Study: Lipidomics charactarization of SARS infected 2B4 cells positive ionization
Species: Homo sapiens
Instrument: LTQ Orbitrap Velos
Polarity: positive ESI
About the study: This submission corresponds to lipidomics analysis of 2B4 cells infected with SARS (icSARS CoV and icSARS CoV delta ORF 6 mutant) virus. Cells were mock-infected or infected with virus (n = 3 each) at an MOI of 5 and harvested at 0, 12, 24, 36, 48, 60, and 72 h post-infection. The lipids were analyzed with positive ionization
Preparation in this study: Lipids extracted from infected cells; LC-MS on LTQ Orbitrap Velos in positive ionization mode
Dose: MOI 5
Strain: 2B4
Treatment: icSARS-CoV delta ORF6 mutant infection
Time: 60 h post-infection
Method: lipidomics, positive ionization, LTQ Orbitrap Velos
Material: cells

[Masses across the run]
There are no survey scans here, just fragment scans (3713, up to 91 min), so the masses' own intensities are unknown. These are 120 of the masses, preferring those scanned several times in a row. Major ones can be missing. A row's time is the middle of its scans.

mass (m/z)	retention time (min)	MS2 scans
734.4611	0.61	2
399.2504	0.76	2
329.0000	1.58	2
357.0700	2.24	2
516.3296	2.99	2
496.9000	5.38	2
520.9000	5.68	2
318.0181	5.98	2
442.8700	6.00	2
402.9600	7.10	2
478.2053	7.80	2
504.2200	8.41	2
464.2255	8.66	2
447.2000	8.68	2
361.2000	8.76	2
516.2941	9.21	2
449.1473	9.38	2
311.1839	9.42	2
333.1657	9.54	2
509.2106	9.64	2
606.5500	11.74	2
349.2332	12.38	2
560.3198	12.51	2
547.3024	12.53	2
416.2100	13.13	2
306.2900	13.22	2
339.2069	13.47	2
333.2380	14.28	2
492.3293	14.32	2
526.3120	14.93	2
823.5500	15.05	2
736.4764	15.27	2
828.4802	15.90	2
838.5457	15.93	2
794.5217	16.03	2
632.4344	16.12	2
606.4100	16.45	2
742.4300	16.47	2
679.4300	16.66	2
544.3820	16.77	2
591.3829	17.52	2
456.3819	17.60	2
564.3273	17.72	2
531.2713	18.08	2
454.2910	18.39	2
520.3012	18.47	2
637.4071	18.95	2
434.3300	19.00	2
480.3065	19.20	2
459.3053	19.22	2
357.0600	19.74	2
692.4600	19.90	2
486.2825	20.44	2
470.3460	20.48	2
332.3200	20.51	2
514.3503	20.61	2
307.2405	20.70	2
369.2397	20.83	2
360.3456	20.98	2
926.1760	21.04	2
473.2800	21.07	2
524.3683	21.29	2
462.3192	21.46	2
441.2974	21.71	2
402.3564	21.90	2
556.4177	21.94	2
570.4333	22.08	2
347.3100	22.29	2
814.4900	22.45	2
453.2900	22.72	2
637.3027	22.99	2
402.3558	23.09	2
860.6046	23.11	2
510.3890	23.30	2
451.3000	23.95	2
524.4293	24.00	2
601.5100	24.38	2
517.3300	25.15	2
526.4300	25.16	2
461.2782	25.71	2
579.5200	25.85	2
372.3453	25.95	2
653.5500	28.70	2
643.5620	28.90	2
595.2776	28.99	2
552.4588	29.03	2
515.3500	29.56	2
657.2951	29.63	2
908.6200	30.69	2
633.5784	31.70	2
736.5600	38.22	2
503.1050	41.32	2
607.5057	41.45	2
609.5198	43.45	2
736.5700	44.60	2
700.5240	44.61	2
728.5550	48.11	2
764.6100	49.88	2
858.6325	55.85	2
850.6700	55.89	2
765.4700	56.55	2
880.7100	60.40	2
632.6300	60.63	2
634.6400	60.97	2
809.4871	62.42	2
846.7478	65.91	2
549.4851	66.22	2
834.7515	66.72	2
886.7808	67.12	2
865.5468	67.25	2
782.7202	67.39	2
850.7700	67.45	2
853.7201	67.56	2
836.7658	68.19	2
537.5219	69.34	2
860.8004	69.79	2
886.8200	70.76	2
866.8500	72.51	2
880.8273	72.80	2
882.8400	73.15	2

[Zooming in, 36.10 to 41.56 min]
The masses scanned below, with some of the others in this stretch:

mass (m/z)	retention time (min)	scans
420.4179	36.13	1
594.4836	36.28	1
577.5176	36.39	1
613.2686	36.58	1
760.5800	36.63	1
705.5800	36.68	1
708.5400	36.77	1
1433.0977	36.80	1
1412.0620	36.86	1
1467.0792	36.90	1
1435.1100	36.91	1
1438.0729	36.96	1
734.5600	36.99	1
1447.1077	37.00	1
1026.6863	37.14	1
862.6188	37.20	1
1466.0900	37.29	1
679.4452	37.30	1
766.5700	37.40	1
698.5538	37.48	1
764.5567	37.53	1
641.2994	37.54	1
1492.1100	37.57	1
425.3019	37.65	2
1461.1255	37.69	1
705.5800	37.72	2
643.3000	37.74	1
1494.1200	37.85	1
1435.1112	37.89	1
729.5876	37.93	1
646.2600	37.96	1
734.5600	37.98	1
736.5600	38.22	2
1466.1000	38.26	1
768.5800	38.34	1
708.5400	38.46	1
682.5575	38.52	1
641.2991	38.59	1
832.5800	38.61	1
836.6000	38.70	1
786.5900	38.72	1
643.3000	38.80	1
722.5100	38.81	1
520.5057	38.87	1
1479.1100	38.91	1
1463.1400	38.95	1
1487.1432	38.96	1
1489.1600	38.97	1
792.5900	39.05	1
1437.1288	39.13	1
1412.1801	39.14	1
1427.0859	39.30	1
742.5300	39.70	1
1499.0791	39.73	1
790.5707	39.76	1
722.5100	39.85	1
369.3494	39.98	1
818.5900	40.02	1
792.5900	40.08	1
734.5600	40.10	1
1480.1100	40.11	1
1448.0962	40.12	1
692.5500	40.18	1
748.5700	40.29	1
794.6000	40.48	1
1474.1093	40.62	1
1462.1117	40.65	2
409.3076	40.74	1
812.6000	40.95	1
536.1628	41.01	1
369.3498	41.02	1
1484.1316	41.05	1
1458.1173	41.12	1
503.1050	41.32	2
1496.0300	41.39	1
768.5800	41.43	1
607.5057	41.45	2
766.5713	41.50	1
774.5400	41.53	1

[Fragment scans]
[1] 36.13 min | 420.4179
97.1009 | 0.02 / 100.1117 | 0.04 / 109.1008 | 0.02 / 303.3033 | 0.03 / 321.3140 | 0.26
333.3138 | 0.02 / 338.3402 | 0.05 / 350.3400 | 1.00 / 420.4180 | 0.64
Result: Likely formula C28H53NO ([M+H]+, ion C28H54NO+).
Peak assignments:
- 420.4180 C28H54NO+ precursor
- 350.3400 C23H44NO+ (C5H10 lost)
- 338.3402 C22H44NO+ (C6H10 lost)
- 321.3140 C22H41O+ (C6H13N lost)

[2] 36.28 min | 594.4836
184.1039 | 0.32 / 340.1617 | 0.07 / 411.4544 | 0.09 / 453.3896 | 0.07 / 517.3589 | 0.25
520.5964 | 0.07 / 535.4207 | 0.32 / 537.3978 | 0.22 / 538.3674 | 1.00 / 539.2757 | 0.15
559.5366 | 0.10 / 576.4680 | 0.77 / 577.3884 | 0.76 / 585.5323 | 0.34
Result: The ion is C32H69NO6P+. This scan alone may not settle the call. Much of the strong signal is not assigned to this ion.

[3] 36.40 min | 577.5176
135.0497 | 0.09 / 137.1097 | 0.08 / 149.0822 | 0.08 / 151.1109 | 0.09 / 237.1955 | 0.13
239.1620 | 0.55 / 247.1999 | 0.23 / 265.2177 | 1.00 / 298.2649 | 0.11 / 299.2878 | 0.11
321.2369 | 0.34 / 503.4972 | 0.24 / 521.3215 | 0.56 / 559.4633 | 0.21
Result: Best ion formula, uncertain: C37H69O4+. This scan alone may not settle the call.

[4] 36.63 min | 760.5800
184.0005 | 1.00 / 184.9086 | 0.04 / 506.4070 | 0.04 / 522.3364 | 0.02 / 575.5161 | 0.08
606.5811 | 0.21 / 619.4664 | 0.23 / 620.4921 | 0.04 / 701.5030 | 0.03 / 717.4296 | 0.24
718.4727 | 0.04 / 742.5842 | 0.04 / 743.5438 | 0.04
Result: Probably PC 34:1, C42H82NO8P, as [M+H]+.
Peak assignments:
- 619.4664 C34H68O7P+
- 606.5811 C39H76NO3+
- 184.0005 C3H7NO6P+

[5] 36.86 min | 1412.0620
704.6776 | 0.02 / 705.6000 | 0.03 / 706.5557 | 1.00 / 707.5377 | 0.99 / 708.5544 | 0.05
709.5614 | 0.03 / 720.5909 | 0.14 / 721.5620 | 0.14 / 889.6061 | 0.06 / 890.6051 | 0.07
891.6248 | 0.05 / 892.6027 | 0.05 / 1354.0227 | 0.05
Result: Best ion formula, uncertain: C76H153N2O16P2+. Another ion of the same compound would help confirm this. Much of the strong signal is not assigned to this ion.

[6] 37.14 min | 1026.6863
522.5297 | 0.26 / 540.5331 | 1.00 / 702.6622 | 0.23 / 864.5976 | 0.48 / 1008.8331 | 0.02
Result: Likely formula C52H99NO18 ([M+H]+, ion C52H100NO18+). Much of the strong signal is not assigned to this ion.

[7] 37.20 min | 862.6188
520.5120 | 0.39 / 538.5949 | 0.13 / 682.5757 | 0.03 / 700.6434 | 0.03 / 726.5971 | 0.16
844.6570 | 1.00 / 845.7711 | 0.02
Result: Best ion formula, uncertain: C46H88NO13+. Much of the strong signal is not assigned to this ion.

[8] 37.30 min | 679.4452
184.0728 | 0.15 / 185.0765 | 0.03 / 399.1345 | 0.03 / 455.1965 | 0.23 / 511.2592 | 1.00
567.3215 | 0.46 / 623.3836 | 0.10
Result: Likely formula C42H63O5P ([M+H]+, ion C42H64O5P+).
Peak assignments:
- 623.3836 C38H56O5P+ (C4H8 lost)
- 567.3215 C34H48O5P+
- 511.2592 C30H40O5P+
- 455.1965 C26H32O5P+

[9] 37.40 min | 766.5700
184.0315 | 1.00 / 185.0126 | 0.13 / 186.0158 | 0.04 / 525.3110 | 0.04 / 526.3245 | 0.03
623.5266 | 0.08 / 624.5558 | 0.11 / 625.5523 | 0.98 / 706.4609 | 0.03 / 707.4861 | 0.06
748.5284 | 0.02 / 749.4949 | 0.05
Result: Best ion formula, uncertain: C44H81NO7P+. This scan alone may not settle the call.

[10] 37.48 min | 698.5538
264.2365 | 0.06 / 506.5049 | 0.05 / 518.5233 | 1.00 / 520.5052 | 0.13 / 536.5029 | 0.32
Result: Best ion formula, uncertain: C40H76NO8+. This scan alone may not settle the call.

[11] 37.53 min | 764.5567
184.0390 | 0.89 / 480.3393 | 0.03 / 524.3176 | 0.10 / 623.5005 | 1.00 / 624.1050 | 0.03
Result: Probably PC O-36:6, C44H78NO7P, as [M+H]+. This scan alone may not settle the call.
Peak assignments:
- 184.0390 C11H6NO2+

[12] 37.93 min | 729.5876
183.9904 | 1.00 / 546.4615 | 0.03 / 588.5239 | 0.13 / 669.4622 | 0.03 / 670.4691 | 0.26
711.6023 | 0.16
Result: Probably SM 36:2;O2, C41H81N2O6P, as [M+H]+. This scan alone may not settle the call.
Peak assignments:
- 183.9904 C7H5O4P+•

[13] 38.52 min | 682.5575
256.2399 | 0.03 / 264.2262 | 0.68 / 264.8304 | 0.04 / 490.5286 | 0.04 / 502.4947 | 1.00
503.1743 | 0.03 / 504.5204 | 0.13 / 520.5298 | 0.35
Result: Reads as inorganic or metal-containing ion.

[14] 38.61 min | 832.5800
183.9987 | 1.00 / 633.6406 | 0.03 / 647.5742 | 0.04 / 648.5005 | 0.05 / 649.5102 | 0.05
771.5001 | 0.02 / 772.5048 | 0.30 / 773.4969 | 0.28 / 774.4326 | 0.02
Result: Best ion formula, uncertain: C48H83NO8P+.

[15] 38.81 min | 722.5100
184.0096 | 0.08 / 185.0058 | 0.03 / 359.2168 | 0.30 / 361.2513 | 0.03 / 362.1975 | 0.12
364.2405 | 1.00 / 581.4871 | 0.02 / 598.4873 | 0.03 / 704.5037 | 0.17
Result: Best ion formula, uncertain: C41H73NO7P+. This scan alone may not settle the call.

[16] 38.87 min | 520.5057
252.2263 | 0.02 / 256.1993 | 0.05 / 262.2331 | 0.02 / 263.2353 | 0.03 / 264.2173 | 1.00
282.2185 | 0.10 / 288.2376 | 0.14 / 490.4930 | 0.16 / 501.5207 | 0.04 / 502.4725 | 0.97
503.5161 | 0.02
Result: The ion is C34H66NO2+. This scan alone may not settle the call. Much of the strong signal is not assigned to this ion.

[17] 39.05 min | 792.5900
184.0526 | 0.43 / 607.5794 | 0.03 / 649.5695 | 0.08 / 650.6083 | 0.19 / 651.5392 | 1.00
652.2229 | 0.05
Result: Best ion formula, uncertain: C46H83NO7P+.

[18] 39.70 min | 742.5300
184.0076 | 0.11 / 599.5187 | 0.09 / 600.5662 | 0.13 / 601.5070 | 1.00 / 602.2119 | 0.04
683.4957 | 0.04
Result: Best ion formula, uncertain: C39H78NNaO8P+. This scan alone may not settle the call.
Peak assignments:
- 600.5662 C38H75NNaO2+

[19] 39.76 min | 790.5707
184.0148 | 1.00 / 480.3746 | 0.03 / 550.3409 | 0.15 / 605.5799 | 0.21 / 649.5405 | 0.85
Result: Best ion formula, uncertain: C46H81NO7P+.
Peak assignments:
- 550.3409 C31H51O6P+•
- 184.0148 C7H7NO3P+

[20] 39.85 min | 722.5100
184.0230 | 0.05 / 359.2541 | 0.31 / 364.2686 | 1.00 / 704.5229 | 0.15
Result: Best ion formula, uncertain: C41H73NO7P+. This scan alone may not settle the call.

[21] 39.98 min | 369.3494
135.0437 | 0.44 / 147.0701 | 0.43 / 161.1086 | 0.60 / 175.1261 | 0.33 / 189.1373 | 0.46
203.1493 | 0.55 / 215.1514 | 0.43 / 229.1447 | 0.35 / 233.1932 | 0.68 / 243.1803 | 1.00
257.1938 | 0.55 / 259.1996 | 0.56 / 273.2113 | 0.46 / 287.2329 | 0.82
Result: Best ion formula, uncertain: C27H45+. This scan alone may not settle the call. Much of the strong signal is not assigned to this ion.

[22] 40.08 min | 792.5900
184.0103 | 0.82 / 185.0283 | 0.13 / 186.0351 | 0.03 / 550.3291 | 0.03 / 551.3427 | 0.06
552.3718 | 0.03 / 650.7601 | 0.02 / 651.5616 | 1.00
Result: Best ion formula, uncertain: C46H83NO7P+. This scan alone may not settle the call.

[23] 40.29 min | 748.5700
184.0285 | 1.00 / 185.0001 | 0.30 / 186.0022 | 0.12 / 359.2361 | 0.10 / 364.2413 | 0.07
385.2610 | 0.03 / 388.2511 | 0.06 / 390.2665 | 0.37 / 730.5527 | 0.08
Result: Tentative formulas, best first: C41H84NO6P2+ 0.11.

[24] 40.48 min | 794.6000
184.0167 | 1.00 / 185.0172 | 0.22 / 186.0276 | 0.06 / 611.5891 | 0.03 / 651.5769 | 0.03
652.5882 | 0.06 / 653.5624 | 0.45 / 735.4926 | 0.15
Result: Best ion formula, uncertain: C46H85NO7P+. This scan alone may not settle the call.

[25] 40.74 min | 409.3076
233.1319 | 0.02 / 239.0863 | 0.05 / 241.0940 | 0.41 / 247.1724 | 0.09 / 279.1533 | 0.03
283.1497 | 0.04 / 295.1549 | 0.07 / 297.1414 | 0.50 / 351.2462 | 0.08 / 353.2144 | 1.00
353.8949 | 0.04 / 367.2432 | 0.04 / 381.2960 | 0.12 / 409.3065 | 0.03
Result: Best ion formula, uncertain: C28H41O2+. This scan alone may not settle the call. Much of the strong signal is not assigned to this ion.

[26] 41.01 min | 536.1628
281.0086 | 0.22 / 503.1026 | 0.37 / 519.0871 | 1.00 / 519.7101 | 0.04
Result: Reads as siloxane background ion. This scan alone may not settle the call.

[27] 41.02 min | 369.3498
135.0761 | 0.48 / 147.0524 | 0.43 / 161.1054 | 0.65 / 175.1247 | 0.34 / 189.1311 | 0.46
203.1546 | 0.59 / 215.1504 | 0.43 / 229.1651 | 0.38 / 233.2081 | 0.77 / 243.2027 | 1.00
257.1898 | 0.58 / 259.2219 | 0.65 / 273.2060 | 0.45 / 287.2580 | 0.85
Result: The ion is C27H45+. This scan alone may not settle the call. Much of the strong signal is not assigned to this ion.

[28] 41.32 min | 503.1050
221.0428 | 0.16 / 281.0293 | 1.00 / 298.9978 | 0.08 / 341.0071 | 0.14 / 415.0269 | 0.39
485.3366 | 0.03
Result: Reads as siloxane background ion. This scan alone may not settle the call.

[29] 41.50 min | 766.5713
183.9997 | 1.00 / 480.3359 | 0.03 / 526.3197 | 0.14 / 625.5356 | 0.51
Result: Best ion formula, uncertain: C44H81NO7P+.
Peak assignments:
- 183.9997 C3H7NO6P+

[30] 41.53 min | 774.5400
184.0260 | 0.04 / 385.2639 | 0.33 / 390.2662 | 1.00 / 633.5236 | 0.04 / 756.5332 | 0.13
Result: Best ion formula, uncertain: C45H77NO7P+.
Peak assignments:
- 633.5236 C43H69O3+

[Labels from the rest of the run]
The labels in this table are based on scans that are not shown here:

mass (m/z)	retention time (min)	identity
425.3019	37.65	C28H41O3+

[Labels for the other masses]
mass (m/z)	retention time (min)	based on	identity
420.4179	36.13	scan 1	probably C28H53NO [M+H]+
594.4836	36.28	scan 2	probably C32H69NO6P+ (the spectrum may be mixed)
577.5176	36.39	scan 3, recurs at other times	tentatively C37H69O4+ (perhaps background, or a peak's tail)
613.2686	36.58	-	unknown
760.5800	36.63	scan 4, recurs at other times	likely PC 34:1, C42H82NO8P [M+H]+ (perhaps background, or a peak's tail)
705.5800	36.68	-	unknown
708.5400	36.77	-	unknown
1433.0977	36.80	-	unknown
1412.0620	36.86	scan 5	tentatively C76H153N2O16P2+ (the spectrum may be mixed)
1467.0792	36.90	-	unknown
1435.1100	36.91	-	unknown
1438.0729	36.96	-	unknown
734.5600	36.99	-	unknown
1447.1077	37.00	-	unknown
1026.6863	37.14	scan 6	probably C52H99NO18 [M+H]+ (the spectrum may be mixed)
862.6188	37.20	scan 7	tentatively C46H88NO13+ (the spectrum may be mixed)
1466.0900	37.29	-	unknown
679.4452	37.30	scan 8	probably C42H63O5P [M+H]+
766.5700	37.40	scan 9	tentatively C44H81NO7P+
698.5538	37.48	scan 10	tentatively C40H76NO8+
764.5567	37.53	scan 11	likely PC O-36:6, C44H78NO7P [M+H]+
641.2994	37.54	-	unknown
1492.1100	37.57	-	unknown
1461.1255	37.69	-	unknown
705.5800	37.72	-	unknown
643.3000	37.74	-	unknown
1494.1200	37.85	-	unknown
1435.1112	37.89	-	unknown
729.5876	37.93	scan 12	likely SM 36:2;O2, C41H81N2O6P [M+H]+
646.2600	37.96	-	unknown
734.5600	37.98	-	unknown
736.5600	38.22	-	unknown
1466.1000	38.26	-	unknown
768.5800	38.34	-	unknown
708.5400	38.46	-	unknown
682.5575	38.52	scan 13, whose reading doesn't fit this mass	unknown
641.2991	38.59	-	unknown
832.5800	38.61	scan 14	tentatively C48H83NO8P+
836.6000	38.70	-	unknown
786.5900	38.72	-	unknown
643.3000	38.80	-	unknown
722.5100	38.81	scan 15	tentatively C41H73NO7P+
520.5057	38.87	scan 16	probably C34H66NO2+ (the spectrum may be mixed)
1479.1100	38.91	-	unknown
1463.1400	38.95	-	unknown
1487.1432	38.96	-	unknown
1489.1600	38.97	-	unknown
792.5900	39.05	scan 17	tentatively C46H83NO7P+
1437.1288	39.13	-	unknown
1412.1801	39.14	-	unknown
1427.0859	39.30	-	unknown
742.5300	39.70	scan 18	tentatively C39H78NNaO8P+
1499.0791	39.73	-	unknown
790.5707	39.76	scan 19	tentatively C46H81NO7P+
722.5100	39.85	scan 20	tentatively C41H73NO7P+
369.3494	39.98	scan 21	tentatively C27H45+ (the spectrum may be mixed)
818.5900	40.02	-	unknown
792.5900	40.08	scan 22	tentatively C46H83NO7P+
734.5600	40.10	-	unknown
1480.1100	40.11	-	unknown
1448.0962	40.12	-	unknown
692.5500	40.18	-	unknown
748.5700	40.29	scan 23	unknown
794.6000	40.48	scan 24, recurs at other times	tentatively C46H85NO7P+ (perhaps background, or a peak's tail)
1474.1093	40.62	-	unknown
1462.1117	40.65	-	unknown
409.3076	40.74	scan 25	tentatively C28H41O2+ (the spectrum may be mixed)
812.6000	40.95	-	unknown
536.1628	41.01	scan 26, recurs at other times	probably a siloxane background ion (perhaps background, or a peak's tail)
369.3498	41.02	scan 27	probably C27H45+ (the spectrum may be mixed)
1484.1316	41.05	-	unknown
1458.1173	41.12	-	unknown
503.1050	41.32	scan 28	probably a siloxane background ion
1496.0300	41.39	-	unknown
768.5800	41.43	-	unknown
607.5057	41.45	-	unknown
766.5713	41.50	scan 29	tentatively C44H81NO7P+
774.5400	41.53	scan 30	tentatively C45H77NO7P+